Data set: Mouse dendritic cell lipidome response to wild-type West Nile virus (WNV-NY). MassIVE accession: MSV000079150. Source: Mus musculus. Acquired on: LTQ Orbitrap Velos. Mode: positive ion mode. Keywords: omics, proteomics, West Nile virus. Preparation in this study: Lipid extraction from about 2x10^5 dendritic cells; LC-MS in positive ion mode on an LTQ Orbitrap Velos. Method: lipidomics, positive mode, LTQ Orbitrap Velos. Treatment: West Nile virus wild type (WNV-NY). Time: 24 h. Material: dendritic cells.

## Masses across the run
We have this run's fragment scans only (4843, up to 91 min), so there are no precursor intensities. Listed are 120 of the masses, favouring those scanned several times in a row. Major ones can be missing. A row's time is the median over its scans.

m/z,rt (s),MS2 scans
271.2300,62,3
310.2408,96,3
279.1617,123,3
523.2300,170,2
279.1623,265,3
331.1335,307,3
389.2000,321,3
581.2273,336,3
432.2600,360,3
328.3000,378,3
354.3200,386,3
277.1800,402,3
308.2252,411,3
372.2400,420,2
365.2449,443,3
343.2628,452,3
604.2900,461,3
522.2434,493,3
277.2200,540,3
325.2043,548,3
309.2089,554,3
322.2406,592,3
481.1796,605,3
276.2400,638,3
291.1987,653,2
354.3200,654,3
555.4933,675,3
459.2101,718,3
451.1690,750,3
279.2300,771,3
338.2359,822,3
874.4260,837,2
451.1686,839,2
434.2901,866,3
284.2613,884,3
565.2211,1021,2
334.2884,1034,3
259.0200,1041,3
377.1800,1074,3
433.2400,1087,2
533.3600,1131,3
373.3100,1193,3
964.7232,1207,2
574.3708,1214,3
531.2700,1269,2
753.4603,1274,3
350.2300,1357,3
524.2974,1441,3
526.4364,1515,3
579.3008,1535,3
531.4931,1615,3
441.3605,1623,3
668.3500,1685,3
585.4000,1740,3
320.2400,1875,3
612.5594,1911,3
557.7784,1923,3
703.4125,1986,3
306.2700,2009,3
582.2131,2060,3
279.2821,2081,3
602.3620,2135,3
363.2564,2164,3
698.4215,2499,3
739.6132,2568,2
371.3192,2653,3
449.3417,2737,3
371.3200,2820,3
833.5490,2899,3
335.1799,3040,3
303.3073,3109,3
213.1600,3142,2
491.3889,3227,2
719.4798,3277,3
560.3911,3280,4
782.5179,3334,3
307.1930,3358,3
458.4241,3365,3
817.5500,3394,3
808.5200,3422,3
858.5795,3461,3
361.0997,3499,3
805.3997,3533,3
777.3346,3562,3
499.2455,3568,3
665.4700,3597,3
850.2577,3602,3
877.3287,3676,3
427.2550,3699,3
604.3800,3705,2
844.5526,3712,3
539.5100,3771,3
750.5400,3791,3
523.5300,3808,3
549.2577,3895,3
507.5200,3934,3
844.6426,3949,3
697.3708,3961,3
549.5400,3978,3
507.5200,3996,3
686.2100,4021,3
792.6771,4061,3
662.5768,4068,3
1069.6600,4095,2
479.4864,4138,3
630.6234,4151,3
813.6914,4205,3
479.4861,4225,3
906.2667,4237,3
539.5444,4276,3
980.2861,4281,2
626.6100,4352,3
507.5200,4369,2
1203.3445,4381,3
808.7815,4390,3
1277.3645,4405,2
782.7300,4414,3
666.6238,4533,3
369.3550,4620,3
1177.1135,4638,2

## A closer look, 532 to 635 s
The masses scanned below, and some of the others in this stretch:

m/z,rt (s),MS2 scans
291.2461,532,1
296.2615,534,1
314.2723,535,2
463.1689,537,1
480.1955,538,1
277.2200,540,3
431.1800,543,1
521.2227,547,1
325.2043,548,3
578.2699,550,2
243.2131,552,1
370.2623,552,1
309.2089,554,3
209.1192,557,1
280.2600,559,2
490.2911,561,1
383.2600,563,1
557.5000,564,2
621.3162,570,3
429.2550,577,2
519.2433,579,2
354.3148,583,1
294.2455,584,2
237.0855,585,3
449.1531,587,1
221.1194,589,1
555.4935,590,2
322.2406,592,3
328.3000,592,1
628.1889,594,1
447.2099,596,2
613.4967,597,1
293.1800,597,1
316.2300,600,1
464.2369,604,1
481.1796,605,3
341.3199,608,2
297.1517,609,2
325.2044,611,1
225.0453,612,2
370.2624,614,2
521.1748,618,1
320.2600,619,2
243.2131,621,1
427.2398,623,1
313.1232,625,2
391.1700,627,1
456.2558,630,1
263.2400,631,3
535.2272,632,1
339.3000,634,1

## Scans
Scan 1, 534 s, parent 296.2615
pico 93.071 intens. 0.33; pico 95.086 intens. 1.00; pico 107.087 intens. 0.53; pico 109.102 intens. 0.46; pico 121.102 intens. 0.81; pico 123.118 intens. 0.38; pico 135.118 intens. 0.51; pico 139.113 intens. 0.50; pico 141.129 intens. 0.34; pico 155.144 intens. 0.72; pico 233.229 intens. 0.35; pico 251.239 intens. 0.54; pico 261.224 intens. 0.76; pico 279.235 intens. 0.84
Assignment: Ion formula C18H34NO2+; adduct and structure open.
Assigned peaks: 93.071 C7H9+; 95.086 C7H11+; 107.087 C8H11+; 109.102 C8H13+; 121.102 C9H13+; 123.118 C9H15+; 135.118 C10H15+; 139.113 C9H15O+; 141.129 C9H17O+; 155.144 C10H19O+; 233.229 C17H29+; 251.239 C17H31O+; 261.224 C18H29O+; 279.235 C18H31O2+

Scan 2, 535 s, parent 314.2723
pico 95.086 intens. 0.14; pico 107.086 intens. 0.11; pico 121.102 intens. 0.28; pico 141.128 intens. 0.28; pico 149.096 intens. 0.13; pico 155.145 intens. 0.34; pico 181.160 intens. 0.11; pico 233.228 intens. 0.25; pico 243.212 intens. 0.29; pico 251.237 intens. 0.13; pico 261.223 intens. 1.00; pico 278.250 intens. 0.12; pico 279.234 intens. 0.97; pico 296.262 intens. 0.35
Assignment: Ion formula C18H36NO3+; adduct and structure open.
Assigned peaks: 95.086 C7H11+; 107.086 C8H11+; 121.102 C9H13+; 141.128 C9H17O+; 149.096 C10H13O+; 155.145 C10H19O+; 181.160 C12H21O+; 233.228 C17H29+; 243.212 C18H27+; 261.223 C18H29O+; 278.250 C18H32NO+; 279.234 C18H31O2+

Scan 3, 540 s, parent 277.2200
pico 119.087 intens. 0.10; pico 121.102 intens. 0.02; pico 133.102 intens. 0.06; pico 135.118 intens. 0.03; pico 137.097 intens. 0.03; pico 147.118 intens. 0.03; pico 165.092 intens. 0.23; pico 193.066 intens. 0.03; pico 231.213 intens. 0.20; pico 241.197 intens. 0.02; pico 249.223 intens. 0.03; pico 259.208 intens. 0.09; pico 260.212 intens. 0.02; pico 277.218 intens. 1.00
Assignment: Best ion formula, uncertain: C18H29O2+.
Assigned peaks: 119.087 C9H11+; 121.102 C9H13+; 133.102 C10H13+; 135.118 C10H15+; 137.097 C9H13O+; 147.118 C11H15+; 165.092 C10H13O2+; 231.213 C17H27+; 241.197 C18H25+; 249.223 C17H29O+; 259.208 C18H27O+; 277.218 precursor

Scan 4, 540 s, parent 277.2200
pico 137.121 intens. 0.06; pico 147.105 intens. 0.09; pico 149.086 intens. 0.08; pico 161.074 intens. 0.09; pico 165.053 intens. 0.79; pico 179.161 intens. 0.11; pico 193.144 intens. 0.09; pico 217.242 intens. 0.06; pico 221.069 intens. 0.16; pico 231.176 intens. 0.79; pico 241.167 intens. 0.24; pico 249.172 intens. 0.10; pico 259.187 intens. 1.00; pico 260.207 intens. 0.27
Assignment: Best ion formula, uncertain: C18H29O2+. A better scan would help confirm this. Some main peaks are unassigned, so the spectrum may be mixed.

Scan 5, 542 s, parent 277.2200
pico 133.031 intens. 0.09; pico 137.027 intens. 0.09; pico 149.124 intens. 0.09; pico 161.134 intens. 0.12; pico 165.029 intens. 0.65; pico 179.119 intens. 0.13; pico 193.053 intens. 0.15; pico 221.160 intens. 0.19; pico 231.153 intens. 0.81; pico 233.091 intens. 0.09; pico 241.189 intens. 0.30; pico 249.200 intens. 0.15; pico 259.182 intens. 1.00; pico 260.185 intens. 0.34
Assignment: Best ion formula, uncertain: C18H29O2+. A better scan would help confirm this. Some main peaks are unassigned, so the spectrum may be mixed.

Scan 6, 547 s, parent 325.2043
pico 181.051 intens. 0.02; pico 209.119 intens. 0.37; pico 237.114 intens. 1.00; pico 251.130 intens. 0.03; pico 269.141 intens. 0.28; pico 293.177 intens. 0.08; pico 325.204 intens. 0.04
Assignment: Likely formula C18H28O5 ([M+H]+, ion C18H29O5+).
Assigned peaks: 209.119 C12H17O3+; 237.114 C13H17O4+; 269.141 C14H21O5+; 293.177 C17H25O4+; 325.204 precursor

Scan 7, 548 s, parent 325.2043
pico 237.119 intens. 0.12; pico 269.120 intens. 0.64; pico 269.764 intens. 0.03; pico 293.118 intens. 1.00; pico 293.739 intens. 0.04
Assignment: Best ion formula, uncertain: C18H29O5+. A better scan would help confirm this. Some main peaks are unassigned, so the spectrum may be mixed.

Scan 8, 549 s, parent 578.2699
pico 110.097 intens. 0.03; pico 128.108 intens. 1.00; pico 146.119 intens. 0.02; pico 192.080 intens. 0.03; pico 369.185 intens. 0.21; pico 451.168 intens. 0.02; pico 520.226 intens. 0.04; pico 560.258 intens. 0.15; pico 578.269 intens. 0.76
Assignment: Neutral losses: H2O to 560.258. Formula candidates: C26H46NO9P2+ 0.66; C35H36N3O5+ 0.25. If right, neutral C26H45NO9P2, [M+H]+. Assuming C26H46NO9P2+: fragments: 560.258 C26H44NO8P2+, 369.185 C19H30O5P+, 128.108 C7H14NO+.

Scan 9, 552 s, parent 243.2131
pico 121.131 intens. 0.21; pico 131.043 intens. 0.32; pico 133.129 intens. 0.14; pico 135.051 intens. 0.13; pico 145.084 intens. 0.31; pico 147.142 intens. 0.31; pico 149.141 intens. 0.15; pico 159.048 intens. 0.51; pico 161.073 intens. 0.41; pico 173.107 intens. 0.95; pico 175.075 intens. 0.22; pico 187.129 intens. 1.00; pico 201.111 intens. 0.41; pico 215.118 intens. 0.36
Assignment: No annotation.

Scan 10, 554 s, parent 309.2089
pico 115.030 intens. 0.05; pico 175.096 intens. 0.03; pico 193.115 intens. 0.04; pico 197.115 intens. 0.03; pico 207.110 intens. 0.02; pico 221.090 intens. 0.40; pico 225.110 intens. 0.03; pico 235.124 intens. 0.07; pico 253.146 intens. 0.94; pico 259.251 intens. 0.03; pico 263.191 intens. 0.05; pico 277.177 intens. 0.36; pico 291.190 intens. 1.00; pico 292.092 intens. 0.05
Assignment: Ion formula C18H29O4+; adduct and structure open. A better scan would help confirm this. Some main peaks are unassigned, so the spectrum may be mixed.

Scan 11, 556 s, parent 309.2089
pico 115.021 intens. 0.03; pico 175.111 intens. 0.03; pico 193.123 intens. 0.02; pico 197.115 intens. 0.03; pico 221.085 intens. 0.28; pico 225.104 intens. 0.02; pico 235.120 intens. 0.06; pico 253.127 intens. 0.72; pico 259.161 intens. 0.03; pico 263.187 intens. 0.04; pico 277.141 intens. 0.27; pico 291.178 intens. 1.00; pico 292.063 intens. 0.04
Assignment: Ion formula C18H29O4+; adduct and structure open. A better scan would help confirm this. Some main peaks are unassigned, so the spectrum may be mixed.

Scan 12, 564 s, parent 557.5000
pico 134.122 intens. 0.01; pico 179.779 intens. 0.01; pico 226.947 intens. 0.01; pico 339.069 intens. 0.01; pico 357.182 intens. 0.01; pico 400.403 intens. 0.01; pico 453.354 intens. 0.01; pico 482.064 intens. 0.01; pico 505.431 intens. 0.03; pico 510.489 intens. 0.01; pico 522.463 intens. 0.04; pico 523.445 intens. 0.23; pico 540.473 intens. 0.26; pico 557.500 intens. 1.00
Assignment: Neutral losses: NH3 to 540.473, H2O + NH3 to 522.463.

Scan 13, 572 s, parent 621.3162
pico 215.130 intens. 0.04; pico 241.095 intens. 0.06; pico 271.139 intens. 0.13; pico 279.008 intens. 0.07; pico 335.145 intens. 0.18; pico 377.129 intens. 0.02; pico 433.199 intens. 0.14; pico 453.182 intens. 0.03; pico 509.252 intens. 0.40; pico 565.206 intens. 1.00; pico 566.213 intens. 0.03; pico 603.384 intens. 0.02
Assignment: Ion formula C33H51O7P2+; adduct and structure open. A better scan would help confirm this. Some main peaks are unassigned, so the spectrum may be mixed.

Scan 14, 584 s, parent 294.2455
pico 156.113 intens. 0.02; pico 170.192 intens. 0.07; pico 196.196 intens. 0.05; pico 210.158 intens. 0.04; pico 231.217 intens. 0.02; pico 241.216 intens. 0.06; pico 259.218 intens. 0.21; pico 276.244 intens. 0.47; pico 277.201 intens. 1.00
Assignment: Ion formula C18H32NO2+; adduct and structure open. A better scan would help confirm this.

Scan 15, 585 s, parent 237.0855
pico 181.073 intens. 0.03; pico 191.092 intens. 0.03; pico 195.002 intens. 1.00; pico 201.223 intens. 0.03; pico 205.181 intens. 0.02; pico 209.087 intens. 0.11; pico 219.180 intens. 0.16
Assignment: Likely calcium adduct ion: CaC8H21O3S+. A better scan would help confirm this.

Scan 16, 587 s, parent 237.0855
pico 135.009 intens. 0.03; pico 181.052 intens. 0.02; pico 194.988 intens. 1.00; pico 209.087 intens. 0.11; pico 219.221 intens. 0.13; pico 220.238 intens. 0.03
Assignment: Likely calcium adduct ion: CaC8H21O3S+. A better scan would help confirm this.

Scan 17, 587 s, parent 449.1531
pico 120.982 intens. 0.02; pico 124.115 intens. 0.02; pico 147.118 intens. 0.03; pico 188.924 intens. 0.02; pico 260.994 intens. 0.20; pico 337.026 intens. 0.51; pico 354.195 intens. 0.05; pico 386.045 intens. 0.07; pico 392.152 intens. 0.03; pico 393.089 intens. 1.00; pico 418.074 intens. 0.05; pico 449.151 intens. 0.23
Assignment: Best ion formula, uncertain: C19H31O8P2+. A better scan would help confirm this.
Assigned peaks: 260.994 C5H11O8P2+; 337.026 C11H15O8P2+; 393.089 C15H23O8P2+; 449.151 precursor
Chance of each structure for C19H30O8P2 [M+H]+: CC(C)(C)c1ccc(OP2(=O)OCC3(COP(=O)(O)OC3)CO2)c(C(C)(C)C)c1: 32%; something else: 68%

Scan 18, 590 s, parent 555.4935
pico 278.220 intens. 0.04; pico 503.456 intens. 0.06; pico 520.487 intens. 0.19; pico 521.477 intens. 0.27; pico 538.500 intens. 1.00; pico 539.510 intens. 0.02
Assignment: Best ion formula, uncertain: C36H63N2O2+. This ion alone may not settle the call. Some main peaks are unassigned, so the spectrum may be mixed.

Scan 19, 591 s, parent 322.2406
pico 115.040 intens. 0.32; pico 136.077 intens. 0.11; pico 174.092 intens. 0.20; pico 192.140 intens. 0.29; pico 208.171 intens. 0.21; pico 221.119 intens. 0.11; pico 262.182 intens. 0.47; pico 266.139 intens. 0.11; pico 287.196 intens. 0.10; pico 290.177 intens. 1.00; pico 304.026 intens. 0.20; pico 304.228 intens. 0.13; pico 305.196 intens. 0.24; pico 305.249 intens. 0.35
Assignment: Best ion formula, uncertain: C19H32NO3+. A better scan would help confirm this.

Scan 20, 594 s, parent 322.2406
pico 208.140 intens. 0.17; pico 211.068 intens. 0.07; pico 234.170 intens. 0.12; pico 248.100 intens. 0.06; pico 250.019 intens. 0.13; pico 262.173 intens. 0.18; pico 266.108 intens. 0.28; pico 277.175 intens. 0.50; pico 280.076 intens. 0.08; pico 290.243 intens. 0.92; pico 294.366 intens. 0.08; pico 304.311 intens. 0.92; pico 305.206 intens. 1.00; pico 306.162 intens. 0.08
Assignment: Best ion formula, uncertain: C19H32NO3+. Some main peaks are unassigned, so the spectrum may be mixed.

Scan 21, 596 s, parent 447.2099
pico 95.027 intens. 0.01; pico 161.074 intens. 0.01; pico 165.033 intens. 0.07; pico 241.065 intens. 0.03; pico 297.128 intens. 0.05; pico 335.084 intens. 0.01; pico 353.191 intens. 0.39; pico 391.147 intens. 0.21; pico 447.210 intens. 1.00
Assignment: Neutral losses: C4H8 to 391.147. Formula candidates: C21H37O6P2+ 0.40.

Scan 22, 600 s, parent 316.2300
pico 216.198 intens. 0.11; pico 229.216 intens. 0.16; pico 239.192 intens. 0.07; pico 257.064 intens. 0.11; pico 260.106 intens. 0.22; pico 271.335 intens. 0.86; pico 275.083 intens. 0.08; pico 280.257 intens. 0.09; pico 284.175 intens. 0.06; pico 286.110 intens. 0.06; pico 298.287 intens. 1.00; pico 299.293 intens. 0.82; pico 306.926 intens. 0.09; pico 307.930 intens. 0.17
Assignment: Best ion formula, uncertain: C20H30NO2+.

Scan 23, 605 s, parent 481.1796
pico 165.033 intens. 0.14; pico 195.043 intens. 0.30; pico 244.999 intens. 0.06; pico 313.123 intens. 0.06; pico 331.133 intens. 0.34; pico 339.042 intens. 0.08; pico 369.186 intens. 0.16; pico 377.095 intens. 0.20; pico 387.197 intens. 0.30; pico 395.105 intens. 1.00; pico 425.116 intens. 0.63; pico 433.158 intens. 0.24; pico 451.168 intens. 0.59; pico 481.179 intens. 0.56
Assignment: Neutral losses: CH2O to 451.168, C4H8 to 425.116. Formula candidates: C20H35O9P2+ 0.29.

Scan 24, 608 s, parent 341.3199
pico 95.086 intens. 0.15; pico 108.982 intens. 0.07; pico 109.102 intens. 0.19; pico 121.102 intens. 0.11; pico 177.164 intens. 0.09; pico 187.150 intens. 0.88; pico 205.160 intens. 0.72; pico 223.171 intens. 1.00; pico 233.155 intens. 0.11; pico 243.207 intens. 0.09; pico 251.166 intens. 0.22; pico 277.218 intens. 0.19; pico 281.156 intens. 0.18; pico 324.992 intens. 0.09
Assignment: Fragments with one fitting formula: 121.102 C9H13+, 109.102 C8H13+, 95.086 C7H11+. Formula candidates: C20H41N2O2+ 0.08.

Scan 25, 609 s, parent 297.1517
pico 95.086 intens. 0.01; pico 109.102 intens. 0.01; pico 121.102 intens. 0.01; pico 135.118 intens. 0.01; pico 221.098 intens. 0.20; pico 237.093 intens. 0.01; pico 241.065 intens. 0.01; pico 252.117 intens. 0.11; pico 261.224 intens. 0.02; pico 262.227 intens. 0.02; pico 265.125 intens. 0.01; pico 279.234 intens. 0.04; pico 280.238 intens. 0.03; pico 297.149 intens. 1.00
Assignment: Formula candidates: C19H21O3+ 0.60. Assuming C19H21O3+: assigned ions: 237.093 C16H13O2+, 221.098 C16H13O+, 135.118 C10H15+, 121.102 C9H13+, 109.102 C8H13+, 95.086 C7H11+.

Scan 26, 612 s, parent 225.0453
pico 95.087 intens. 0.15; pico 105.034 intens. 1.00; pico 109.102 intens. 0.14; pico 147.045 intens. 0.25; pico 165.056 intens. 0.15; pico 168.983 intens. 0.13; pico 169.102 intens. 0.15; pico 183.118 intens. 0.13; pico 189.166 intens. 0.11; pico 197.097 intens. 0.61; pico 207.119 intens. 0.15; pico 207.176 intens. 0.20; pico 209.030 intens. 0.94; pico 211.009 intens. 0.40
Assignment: Neutral losses: C4H8 to 168.983.

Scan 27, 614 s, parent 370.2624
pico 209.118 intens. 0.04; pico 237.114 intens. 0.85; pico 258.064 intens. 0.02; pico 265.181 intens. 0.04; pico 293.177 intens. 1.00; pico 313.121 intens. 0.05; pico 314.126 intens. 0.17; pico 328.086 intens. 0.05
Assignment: Formula candidates: C20H36NO5+ 0.24.

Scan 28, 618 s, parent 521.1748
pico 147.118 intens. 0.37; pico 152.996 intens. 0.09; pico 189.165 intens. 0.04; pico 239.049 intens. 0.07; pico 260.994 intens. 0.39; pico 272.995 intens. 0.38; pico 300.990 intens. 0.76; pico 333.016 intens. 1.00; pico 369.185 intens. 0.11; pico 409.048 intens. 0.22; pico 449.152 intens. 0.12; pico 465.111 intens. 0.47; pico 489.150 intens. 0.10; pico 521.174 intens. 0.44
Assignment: Neutral losses: C4H8 to 465.111. Fragments with one fitting formula: 147.118 C11H15+. Formula candidates: C22H35O10P2+ 0.21; C23H29N4O8S+ 0.11.

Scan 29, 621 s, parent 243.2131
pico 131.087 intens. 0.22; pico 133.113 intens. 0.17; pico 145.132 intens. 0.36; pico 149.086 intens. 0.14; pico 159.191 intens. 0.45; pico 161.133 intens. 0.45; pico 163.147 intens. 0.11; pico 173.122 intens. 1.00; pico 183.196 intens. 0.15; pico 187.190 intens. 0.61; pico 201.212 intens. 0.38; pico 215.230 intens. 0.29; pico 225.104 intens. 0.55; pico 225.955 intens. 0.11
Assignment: Best ion formula, uncertain: C18H27+. This ion alone may not settle the call. Some main peaks are unassigned, so the spectrum may be mixed.

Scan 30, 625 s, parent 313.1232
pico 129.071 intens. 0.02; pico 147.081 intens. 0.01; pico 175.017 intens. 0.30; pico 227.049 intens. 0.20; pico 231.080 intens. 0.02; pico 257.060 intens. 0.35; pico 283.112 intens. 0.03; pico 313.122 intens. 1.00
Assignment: Neutral losses: C4H8 to 257.060. Formula candidates: C15H22O5P+ 0.38.

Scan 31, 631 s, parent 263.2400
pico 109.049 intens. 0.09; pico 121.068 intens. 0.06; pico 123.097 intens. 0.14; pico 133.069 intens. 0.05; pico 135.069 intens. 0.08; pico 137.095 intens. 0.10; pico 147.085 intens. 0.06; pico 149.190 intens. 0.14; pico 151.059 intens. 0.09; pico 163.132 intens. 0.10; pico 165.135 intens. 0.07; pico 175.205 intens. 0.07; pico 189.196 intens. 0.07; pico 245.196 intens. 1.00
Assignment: Ion formula C18H31O+; adduct and structure open. A better scan would help confirm this. Some main peaks are unassigned, so the spectrum may be mixed.

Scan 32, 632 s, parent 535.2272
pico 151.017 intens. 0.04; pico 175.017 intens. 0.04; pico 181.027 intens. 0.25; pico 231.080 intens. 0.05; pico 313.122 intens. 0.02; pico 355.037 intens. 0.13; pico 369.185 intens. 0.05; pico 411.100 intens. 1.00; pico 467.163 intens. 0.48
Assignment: Neutral losses: C5H8 to 467.163. Formula candidates: C24H41O9P2+ 0.24; C29H37NaO6P+ 0.17.

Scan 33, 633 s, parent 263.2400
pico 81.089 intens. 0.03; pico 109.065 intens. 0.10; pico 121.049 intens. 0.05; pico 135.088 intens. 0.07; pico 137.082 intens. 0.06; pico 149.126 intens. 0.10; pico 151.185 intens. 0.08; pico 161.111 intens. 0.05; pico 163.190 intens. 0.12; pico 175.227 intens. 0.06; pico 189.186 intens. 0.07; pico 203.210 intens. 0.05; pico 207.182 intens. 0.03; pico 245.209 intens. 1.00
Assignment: Ion formula C18H31O+; adduct and structure open. A better scan would help confirm this. Some main peaks are unassigned, so the spectrum may be mixed.

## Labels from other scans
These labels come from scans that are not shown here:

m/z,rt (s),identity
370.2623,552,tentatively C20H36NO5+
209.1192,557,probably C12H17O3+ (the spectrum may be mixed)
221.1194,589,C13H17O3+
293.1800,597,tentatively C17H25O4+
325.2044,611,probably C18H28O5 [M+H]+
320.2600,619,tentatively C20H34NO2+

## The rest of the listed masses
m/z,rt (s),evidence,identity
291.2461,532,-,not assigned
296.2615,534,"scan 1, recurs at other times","C18H34NO2+ (perhaps background, or a peak's tail)"
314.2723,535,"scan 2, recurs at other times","C18H36NO3+ (perhaps background, or a peak's tail)"
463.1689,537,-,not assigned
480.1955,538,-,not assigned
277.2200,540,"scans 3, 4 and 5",tentatively C18H29O2+
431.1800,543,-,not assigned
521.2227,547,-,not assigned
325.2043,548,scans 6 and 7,probably C18H28O5 [M+H]+
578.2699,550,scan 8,not assigned
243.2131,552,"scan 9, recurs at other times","not assigned (perhaps background, or a peak's tail)"
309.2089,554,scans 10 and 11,probably C18H29O4+ (the spectrum may be mixed)
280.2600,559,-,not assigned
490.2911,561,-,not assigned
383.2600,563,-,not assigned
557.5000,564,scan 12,not assigned
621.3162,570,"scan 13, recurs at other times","probably C33H51O7P2+ (the spectrum may be mixed) (perhaps background, or a peak's tail)"
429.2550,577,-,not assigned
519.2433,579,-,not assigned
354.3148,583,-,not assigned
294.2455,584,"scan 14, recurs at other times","probably C18H32NO2+ (perhaps background, or a peak's tail)"
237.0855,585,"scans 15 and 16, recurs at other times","probably a calcium adduct ion (perhaps background, or a peak's tail)"
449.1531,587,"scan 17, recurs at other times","tentatively C19H31O8P2+ (perhaps background, or a peak's tail)"
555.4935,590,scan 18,tentatively C36H63N2O2+ (the spectrum may be mixed)
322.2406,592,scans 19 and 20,tentatively C19H32NO3+
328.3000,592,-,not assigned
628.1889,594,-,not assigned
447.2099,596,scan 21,not assigned
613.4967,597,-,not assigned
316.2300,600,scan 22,tentatively C20H30NO2+
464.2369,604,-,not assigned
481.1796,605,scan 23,not assigned
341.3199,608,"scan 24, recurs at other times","not assigned (perhaps background, or a peak's tail)"
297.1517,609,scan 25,not assigned
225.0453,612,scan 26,not assigned
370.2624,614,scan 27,not assigned
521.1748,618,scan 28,not assigned
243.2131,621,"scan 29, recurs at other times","tentatively C18H27+ (the spectrum may be mixed) (perhaps background, or a peak's tail)"
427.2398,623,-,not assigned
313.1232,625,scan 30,not assigned
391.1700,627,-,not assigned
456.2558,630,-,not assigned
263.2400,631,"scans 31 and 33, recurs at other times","probably C18H31O+ (the spectrum may be mixed) (perhaps background, or a peak's tail)"
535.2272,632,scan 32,not assigned
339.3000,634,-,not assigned